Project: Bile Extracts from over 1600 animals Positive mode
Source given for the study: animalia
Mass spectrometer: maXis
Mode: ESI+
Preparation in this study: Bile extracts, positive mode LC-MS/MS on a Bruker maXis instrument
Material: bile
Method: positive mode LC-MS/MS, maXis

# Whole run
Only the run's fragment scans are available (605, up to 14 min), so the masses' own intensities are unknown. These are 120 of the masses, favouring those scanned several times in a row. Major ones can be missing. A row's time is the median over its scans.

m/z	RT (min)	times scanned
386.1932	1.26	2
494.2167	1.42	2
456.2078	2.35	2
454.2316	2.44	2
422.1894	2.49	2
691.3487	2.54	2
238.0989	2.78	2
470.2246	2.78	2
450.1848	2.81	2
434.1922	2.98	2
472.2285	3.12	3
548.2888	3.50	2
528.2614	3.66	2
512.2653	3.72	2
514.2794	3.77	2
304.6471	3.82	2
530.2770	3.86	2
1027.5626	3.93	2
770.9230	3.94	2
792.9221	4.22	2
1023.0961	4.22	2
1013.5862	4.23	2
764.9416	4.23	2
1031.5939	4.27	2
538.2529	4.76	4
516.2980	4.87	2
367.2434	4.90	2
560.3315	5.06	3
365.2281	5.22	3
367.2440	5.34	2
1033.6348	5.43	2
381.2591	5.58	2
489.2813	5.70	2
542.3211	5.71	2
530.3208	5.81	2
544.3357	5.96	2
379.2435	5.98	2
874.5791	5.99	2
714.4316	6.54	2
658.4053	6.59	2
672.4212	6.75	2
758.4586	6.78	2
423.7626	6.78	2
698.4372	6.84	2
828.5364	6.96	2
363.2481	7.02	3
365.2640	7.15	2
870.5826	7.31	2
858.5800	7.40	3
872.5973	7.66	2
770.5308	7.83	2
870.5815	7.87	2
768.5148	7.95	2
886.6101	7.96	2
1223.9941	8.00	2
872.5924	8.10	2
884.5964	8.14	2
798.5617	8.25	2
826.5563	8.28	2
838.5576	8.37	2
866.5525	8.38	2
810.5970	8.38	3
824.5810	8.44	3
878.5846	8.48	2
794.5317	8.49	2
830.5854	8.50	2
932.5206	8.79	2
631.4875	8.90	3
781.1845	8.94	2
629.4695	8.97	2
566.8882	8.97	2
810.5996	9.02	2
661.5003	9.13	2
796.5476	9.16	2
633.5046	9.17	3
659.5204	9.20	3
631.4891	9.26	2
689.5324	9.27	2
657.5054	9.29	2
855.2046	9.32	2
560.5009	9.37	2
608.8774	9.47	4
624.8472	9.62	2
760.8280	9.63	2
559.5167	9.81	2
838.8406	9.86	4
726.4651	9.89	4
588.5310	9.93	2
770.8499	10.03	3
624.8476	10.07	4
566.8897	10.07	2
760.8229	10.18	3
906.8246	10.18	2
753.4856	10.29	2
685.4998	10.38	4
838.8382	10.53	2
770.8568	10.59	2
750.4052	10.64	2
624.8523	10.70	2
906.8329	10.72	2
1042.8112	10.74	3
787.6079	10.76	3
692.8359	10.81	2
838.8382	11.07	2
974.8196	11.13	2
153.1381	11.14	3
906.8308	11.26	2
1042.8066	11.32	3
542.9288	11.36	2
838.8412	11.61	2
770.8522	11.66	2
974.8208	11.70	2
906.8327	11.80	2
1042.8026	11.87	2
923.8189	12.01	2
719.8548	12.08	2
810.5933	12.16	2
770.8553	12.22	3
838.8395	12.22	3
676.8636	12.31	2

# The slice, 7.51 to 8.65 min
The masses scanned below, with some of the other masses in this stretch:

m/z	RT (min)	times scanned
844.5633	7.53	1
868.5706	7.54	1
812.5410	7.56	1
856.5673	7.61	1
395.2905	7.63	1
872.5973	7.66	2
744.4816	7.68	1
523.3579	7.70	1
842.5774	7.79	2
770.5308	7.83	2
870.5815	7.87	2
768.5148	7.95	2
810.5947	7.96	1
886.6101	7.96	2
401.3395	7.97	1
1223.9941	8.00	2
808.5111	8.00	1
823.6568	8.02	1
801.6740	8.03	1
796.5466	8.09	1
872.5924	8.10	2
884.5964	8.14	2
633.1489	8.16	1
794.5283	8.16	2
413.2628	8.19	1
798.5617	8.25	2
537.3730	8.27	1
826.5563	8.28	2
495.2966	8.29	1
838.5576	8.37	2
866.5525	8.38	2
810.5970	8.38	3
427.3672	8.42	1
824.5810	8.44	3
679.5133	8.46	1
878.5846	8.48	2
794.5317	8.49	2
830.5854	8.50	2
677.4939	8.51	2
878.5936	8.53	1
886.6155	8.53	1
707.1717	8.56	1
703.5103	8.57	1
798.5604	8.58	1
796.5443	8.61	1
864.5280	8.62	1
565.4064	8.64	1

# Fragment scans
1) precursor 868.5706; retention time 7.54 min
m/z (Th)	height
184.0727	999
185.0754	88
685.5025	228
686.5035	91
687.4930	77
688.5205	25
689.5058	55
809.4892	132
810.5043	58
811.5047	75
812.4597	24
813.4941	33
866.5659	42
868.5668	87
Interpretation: Best ion formula, uncertain: C45H84NNaO11P+. A better scan would help confirm this.
Assigned peaks: 868.5668: C45H84NNaO11P+ precursor; 811.5047: C42H77NaO11P+ loss of C3H7N; 809.4892: C42H75NaO11P+ loss of C3H9N

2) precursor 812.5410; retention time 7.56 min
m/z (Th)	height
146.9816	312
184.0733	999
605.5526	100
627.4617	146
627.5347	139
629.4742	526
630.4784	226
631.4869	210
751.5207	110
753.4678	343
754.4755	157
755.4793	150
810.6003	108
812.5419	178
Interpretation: Best ion formula, uncertain: C42H80NNaO10P+. Class: Glycerophospholipids.
Assigned peaks: 812.5419: C42H80NNaO10P+ precursor; 755.4793: C39H73NaO10P+ loss of C3H7N; 753.4678: C39H71NaO10P+ loss of C3H9N; 751.5207: C41H77NaO8P+ loss of CH3NO2; 146.9816: C2H5NaO4P+

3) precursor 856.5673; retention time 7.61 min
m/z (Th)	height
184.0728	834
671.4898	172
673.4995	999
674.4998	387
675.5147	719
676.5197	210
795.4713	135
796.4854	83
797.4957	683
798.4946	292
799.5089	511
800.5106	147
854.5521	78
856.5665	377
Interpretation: A weak lead: PC 36:2;O3, C44H84NO11P, [M+Na]+.
Assigned peaks: 856.5665: C44H84NNaO11P+ precursor; 799.5089: C41H77NaO11P+ loss of C3H7N; 798.4946: C40H74NNaO11P+ loss of C4H10; 797.4957: C41H75NaO11P+ loss of C3H9N

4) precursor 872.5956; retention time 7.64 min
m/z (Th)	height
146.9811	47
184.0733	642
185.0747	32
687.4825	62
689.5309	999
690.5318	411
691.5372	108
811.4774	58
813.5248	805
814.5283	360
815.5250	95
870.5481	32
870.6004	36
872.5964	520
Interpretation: Best ion formula, uncertain: C49H88KNO7P+. This ion alone may not settle the call.
Assigned peaks: 872.5964: C49H88KNO7P+ precursor; 813.5248: C46H79KO7P+ loss of C3H9N; 687.4825: C40H73KO4P+

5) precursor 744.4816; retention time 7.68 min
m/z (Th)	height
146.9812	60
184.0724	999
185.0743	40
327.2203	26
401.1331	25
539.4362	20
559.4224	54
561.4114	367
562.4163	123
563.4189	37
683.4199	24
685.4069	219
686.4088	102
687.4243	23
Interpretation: Precursor loses C3H9N to 685.4069. Tentative formulas, best first: C46H66NO7+, score 0.13. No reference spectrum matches.

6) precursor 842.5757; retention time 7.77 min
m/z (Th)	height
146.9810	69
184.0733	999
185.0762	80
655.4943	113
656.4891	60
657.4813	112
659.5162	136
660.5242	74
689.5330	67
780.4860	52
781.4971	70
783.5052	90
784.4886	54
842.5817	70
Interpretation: Best ion formula, uncertain: C48H86KNO6P+. This ion alone may not settle the call.
Assigned peaks: 842.5817: C48H86KNO6P+ precursor; 783.5052: C45H77KO6P+ loss of C3H9N

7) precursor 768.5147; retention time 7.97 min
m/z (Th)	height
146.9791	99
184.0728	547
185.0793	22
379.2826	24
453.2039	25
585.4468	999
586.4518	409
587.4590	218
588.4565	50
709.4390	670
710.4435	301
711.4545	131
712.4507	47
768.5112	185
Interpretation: Best formula C40H76NO9P as [M+Na]+; not identified further.
Assigned peaks: 768.5112: C40H76NNaO9P+ precursor; 711.4545: C37H69NaO9P+ loss of C3H7N; 709.4390: C37H67NaO9P+ loss of C3H9N

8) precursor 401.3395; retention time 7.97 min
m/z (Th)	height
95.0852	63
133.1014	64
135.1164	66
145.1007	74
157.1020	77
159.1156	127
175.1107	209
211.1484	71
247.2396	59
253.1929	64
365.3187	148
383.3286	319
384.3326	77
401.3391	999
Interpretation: Ion formula C27H45O2+; adduct and structure open. Class: Steroids and steroid derivatives.
Assigned peaks: 401.3391: C27H45O2+ precursor; 383.3286: C27H43O+ loss of H2O; 365.3187: C27H41+ loss of 2 H2O; 247.2396: C18H31+; 211.1484: C16H19+; 175.1107: C12H15O+; 159.1156: C12H15+; 157.1020: C12H13+; 145.1007: C11H13+; 135.1164: C10H15+; 133.1014: C10H13+; 95.0852: C7H11+

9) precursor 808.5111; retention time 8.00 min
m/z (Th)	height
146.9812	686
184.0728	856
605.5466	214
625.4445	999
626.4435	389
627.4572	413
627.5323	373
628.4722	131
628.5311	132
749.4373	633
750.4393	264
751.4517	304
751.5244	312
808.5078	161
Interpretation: Likely the lipid PC 36:6;O3 (C44H76NO11P, [M+H-H2O]+).
Assigned peaks: 808.5078: C44H75NO10P+ precursor; 751.4517: C41H68O10P+ loss of C3H7N; 749.4373: C41H66O10P+ loss of C3H9N; 628.5311: C40H70NO4+

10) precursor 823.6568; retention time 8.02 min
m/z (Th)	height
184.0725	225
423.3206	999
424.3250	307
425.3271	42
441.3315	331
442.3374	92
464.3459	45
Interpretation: Ion formula C54H88NaO4+; adduct and structure open. Class: Steroids and steroid derivatives.

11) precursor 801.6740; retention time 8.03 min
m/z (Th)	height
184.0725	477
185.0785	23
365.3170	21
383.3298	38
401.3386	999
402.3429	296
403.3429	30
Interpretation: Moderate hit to 7-alpha-hydroxy-4-cholesten-3-one, CC(C)CCCC(C)C1CCC2C3C(O)CC4=CC(=O)CCC4(C)C3CCC12C; C27H44O2 as [2M+H]+. The formula is firmer than the structure. Belongs to Lipids and lipid-like molecules / Steroids and steroid derivatives.
Assigned peaks: 401.3386: C27H45O2+; 383.3298: C27H43O+; 365.3170: C27H41+

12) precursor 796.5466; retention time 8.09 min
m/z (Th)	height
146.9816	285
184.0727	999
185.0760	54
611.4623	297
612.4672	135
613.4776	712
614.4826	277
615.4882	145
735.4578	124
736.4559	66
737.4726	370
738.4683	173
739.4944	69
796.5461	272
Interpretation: Best ion formula, uncertain: C42H80NNaO9P+.
Assigned peaks: 796.5461: C42H80NNaO9P+ precursor; 739.4944: C39H73NaO9P+ loss of C3H7N; 738.4683: C38H70NNaO9P+ loss of C4H10; 737.4726: C39H71NaO9P+ loss of C3H9N; 146.9816: C2H5NaO4P+

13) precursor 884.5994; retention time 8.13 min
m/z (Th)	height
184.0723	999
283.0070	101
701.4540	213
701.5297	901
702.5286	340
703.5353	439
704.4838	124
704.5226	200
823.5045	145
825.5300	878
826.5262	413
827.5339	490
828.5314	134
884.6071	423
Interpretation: Precursor loses C4H8 to 828.5314, C3H9N to 825.5300. No confident formula. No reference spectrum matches.

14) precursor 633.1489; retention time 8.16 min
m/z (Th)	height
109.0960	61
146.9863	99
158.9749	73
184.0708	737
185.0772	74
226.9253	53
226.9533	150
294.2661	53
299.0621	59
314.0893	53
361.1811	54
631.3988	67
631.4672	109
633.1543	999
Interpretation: Likely siloxane background ion. A better scan would help confirm this.

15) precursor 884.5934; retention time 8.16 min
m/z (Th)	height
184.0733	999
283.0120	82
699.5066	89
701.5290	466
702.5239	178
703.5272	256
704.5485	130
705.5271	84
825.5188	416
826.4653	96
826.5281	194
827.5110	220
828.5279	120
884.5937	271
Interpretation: Precursor loses C4H8 to 828.5279, C3H9N to 825.5188. No confident formula. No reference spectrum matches.

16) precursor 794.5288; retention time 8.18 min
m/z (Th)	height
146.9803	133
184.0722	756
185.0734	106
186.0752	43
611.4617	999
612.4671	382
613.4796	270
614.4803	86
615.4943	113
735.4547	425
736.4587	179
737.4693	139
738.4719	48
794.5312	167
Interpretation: Best ion formula, uncertain: C42H78NNaO9P+. This ion alone may not settle the call.
Assigned peaks: 794.5312: C42H78NNaO9P+ precursor; 737.4693: C39H71NaO9P+ loss of C3H7N; 735.4547: C39H69NaO9P+ loss of C3H9N; 146.9803: C2H5NaO4P+

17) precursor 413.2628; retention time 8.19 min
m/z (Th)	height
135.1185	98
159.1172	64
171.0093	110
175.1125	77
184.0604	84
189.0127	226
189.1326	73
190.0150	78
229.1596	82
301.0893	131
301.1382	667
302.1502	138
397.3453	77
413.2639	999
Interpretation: Tentatively Diisooctyl phthalate, CC(C)CCCCCOC(=O)c1ccccc1C(=O)OCCCCCC(C)C or a related isomer (C24H38O4, [M+Na]+). Class: Benzene and substituted derivatives.
Assigned peaks: 413.2639: C24H38NaO4+ precursor; 301.1382: C16H22NaO4+; 229.1596: C16H21O+; 175.1125: C12H15O+; 159.1172: C12H15+; 135.1185: C10H15+

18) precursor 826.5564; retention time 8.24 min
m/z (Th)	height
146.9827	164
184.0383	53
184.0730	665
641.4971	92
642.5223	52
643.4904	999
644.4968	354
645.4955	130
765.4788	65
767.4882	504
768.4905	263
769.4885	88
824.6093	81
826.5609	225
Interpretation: Best ion formula, uncertain: C45H81NO10P+. A better scan would help confirm this.
Assigned peaks: 826.5609: C45H81NO10P+ precursor; 767.4882: C42H72O10P+ loss of C3H9N; 146.9827: C4H4O4P+

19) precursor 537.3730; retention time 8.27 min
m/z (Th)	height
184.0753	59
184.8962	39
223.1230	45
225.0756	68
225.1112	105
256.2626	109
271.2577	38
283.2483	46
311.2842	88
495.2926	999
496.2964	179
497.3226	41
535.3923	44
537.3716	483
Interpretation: Best ion formula, uncertain: C29H54NaO7+. A better scan would help confirm this. Much of the strong signal is not assigned to this ion.

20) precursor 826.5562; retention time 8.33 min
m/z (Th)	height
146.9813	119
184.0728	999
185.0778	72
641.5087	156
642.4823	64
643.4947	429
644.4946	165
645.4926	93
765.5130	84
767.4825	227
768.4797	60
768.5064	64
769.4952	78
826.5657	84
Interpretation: Best ion formula, uncertain: C45H81NO10P+. Class: Glycerophospholipids.
Assigned peaks: 826.5657: C45H81NO10P+ precursor; 769.4952: C42H74O10P+ loss of C3H7N; 768.4797: C41H71NO10P+ loss of C4H10; 767.4825: C42H72O10P+ loss of C3H9N; 765.5130: C43H74O9P+ loss of C2H7NO

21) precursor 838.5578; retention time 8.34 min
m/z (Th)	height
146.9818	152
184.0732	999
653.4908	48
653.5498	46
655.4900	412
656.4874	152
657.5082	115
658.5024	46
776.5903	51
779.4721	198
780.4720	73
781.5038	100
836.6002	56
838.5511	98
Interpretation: A weak lead: PC 38:6;O2, C46H80NO10P, [M+H]+. A better scan would help confirm this.
Assigned peaks: 838.5511: C46H81NO10P+ precursor; 781.5038: C43H74O10P+ loss of C3H7N; 780.4720: C42H71NO10P+ loss of C4H10

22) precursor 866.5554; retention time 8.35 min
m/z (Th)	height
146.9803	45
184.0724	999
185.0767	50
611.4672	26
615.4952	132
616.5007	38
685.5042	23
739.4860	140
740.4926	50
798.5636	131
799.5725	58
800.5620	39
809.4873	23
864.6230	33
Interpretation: Best ion formula, uncertain: C45H82NNaO11P+. This ion alone may not settle the call.
Assigned peaks: 146.9803: C2H5NaO4P+

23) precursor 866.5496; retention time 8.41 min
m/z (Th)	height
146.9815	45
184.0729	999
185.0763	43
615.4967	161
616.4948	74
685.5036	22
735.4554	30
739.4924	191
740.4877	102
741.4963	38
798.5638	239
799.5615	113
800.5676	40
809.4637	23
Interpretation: Best ion formula, uncertain: C45H82NNaO11P+. This ion alone may not settle the call.
Assigned peaks: 146.9815: C2H5NaO4P+

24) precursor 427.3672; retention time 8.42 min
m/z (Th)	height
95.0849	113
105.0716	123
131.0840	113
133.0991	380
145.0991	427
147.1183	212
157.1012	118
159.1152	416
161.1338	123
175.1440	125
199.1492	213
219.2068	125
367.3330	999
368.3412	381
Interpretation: Tentative formulas, best first: C28H47N2O+, score 0.49. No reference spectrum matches.

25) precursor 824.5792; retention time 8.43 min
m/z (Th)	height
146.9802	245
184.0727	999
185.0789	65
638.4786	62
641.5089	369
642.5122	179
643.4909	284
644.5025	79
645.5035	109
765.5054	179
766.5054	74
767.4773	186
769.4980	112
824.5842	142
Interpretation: Best ion formula, uncertain: C46H83NO9P+. A better scan would help confirm this.
Assigned peaks: 824.5842: C46H83NO9P+ precursor; 766.5054: C42H73NO9P+ loss of C4H10; 765.5054: C43H74O9P+ loss of C3H9N; 638.4786: C33H69NO8P+

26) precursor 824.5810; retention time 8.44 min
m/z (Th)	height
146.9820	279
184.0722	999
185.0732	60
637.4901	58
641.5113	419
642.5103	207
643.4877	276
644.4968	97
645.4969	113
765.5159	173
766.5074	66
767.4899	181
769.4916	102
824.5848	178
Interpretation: Best ion formula, uncertain: C46H83NO9P+. A better scan would help confirm this.
Assigned peaks: 824.5848: C46H83NO9P+ precursor; 766.5074: C42H73NO9P+ loss of C4H10

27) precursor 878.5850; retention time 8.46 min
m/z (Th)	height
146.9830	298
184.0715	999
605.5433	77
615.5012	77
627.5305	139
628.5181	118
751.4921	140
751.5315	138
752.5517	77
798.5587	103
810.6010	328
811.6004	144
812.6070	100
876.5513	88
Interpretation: Best ion formula, uncertain: C47H86NNaO10P+. This ion alone may not settle the call.

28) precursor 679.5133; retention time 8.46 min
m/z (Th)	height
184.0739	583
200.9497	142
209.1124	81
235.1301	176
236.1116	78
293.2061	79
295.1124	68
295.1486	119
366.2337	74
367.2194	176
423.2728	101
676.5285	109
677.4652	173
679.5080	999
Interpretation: Best ion formula, uncertain: C37H73N2NaO5P+. This ion alone may not settle the call.

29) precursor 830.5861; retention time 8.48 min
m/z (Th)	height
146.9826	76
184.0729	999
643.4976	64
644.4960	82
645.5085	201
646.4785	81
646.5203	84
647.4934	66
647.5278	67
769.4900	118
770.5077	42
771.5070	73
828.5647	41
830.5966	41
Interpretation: Best ion formula, uncertain: C45H85NO10P+.
Assigned peaks: 830.5966: C45H85NO10P+ precursor; 646.4785: C35H69NO7P+; 645.5085: C40H69O6+; 644.4960: C36H71NO6P+; 146.9826: C4H4O4P+

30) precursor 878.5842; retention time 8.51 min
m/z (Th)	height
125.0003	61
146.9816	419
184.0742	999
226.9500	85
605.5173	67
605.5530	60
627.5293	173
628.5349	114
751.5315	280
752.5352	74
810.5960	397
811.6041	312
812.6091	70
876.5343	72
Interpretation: Best ion formula, uncertain: C47H86NNaO10P+. This ion alone may not settle the call.
Assigned peaks: 146.9816: C2H5NaO4P+

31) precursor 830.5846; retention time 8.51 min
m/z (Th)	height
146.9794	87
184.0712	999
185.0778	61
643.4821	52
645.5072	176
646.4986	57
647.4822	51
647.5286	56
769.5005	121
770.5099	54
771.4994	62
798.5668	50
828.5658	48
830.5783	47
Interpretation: Best ion formula, uncertain: C45H85NO10P+.
Assigned peaks: 798.5668: C44H81NO9P+ loss of CH4O; 647.4822: C39H67O7+; 646.4986: C39H68NO6+; 645.5072: C40H69O6+

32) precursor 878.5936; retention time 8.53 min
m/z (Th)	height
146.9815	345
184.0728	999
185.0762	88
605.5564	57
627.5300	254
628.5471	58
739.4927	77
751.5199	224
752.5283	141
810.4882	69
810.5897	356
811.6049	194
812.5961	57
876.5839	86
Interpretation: Best ion formula, uncertain: C47H86NNaO10P+. This ion alone may not settle the call.
Assigned peaks: 146.9815: C2H5NaO4P+

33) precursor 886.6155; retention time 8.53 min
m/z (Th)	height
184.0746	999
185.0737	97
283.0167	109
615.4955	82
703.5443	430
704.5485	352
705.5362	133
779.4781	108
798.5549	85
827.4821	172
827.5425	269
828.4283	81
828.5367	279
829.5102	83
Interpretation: Best ion formula, uncertain: C48H89NO11P+.
Assigned peaks: 828.5367: C44H79NO11P+ loss of C4H10; 827.5425: C45H80O11P+ loss of C3H9N; 283.0167: C15H8O4P+

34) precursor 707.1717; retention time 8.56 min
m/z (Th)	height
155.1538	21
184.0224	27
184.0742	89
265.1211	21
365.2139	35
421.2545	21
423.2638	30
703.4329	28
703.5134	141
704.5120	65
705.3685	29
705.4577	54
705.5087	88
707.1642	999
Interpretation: Likely siloxane background ion. A better scan would help confirm this.

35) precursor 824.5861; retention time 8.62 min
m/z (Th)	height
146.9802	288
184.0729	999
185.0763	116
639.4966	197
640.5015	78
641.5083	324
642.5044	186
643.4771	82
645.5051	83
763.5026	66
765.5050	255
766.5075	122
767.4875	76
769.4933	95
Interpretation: A weak lead: PC 38:5;O, C46H82NO9P, [M+H]+. A better scan would help confirm this.
Assigned peaks: 765.5050: C43H74O9P+ loss of C3H9N

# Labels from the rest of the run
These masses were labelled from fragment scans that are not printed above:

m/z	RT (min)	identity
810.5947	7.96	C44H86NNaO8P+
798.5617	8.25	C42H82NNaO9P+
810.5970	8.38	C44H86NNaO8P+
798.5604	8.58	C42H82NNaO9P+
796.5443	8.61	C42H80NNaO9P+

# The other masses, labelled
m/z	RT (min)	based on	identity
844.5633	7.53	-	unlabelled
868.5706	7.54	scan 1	tentatively C45H84NNaO11P+
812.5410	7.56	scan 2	tentatively C42H80NNaO10P+
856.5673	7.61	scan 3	tentatively PC 36:2;O3, C44H84NO11P [M+Na]+
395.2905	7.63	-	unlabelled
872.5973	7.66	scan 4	tentatively C49H88KNO7P+
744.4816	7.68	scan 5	unlabelled
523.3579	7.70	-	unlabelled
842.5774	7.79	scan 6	tentatively C48H86KNO6P+
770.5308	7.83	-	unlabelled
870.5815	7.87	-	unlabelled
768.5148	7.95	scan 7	probably C40H76NO9P [M+Na]+
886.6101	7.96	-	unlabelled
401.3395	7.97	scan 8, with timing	probably [M+H]+ of the molecule that gives 801.6740 (tentatively 7-alpha-hydroxy-4-cholesten-3-one or an isomer)
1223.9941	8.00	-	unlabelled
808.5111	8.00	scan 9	likely PC 36:6;O3, C44H76NO11P [M+H-H2O]+
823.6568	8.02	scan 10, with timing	probably [2M+Na]+ of the molecule that gives 801.6740 (tentatively 7-alpha-hydroxy-4-cholesten-3-one or an isomer)
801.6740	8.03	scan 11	tentatively 7-alpha-hydroxy-4-cholesten-3-one or an isomer, C27H44O2 [2M+H]+
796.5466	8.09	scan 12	tentatively C42H80NNaO9P+
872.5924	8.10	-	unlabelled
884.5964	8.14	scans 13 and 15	unlabelled
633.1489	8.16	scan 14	probably a siloxane background ion
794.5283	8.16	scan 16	tentatively C42H78NNaO9P+
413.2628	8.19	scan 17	tentatively Diisooctyl phthalate or an isomer, C24H38O4 [M+Na]+, usually a lab contaminant
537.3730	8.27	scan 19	tentatively C29H54NaO7+ (the spectrum may be mixed)
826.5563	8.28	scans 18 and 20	tentatively C45H81NO10P+
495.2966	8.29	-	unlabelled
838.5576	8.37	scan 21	tentatively PC 38:6;O2, C46H80NO10P [M+H]+
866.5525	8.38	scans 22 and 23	tentatively C45H82NNaO11P+
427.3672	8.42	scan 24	unlabelled
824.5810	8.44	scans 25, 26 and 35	tentatively PC 38:5;O, C46H82NO9P [M+H]+
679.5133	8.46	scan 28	tentatively C37H73N2NaO5P+
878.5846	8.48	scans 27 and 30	tentatively C47H86NNaO10P+
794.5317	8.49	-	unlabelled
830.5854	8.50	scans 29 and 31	tentatively C45H85NO10P+
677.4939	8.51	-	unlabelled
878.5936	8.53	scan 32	tentatively C47H86NNaO10P+
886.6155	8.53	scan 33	tentatively C48H89NO11P+
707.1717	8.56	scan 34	probably a siloxane background ion
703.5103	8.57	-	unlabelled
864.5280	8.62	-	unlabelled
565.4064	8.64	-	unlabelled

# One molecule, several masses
- At 8.03 min, 3 masses probably come from one molecule, tentatively 7-alpha-hydroxy-4-cholesten-3-one or an isomer (C27H44O2): 801.6740 [2M+H]+, 401.3395 [M+H]+ and 823.6568 [2M+Na]+.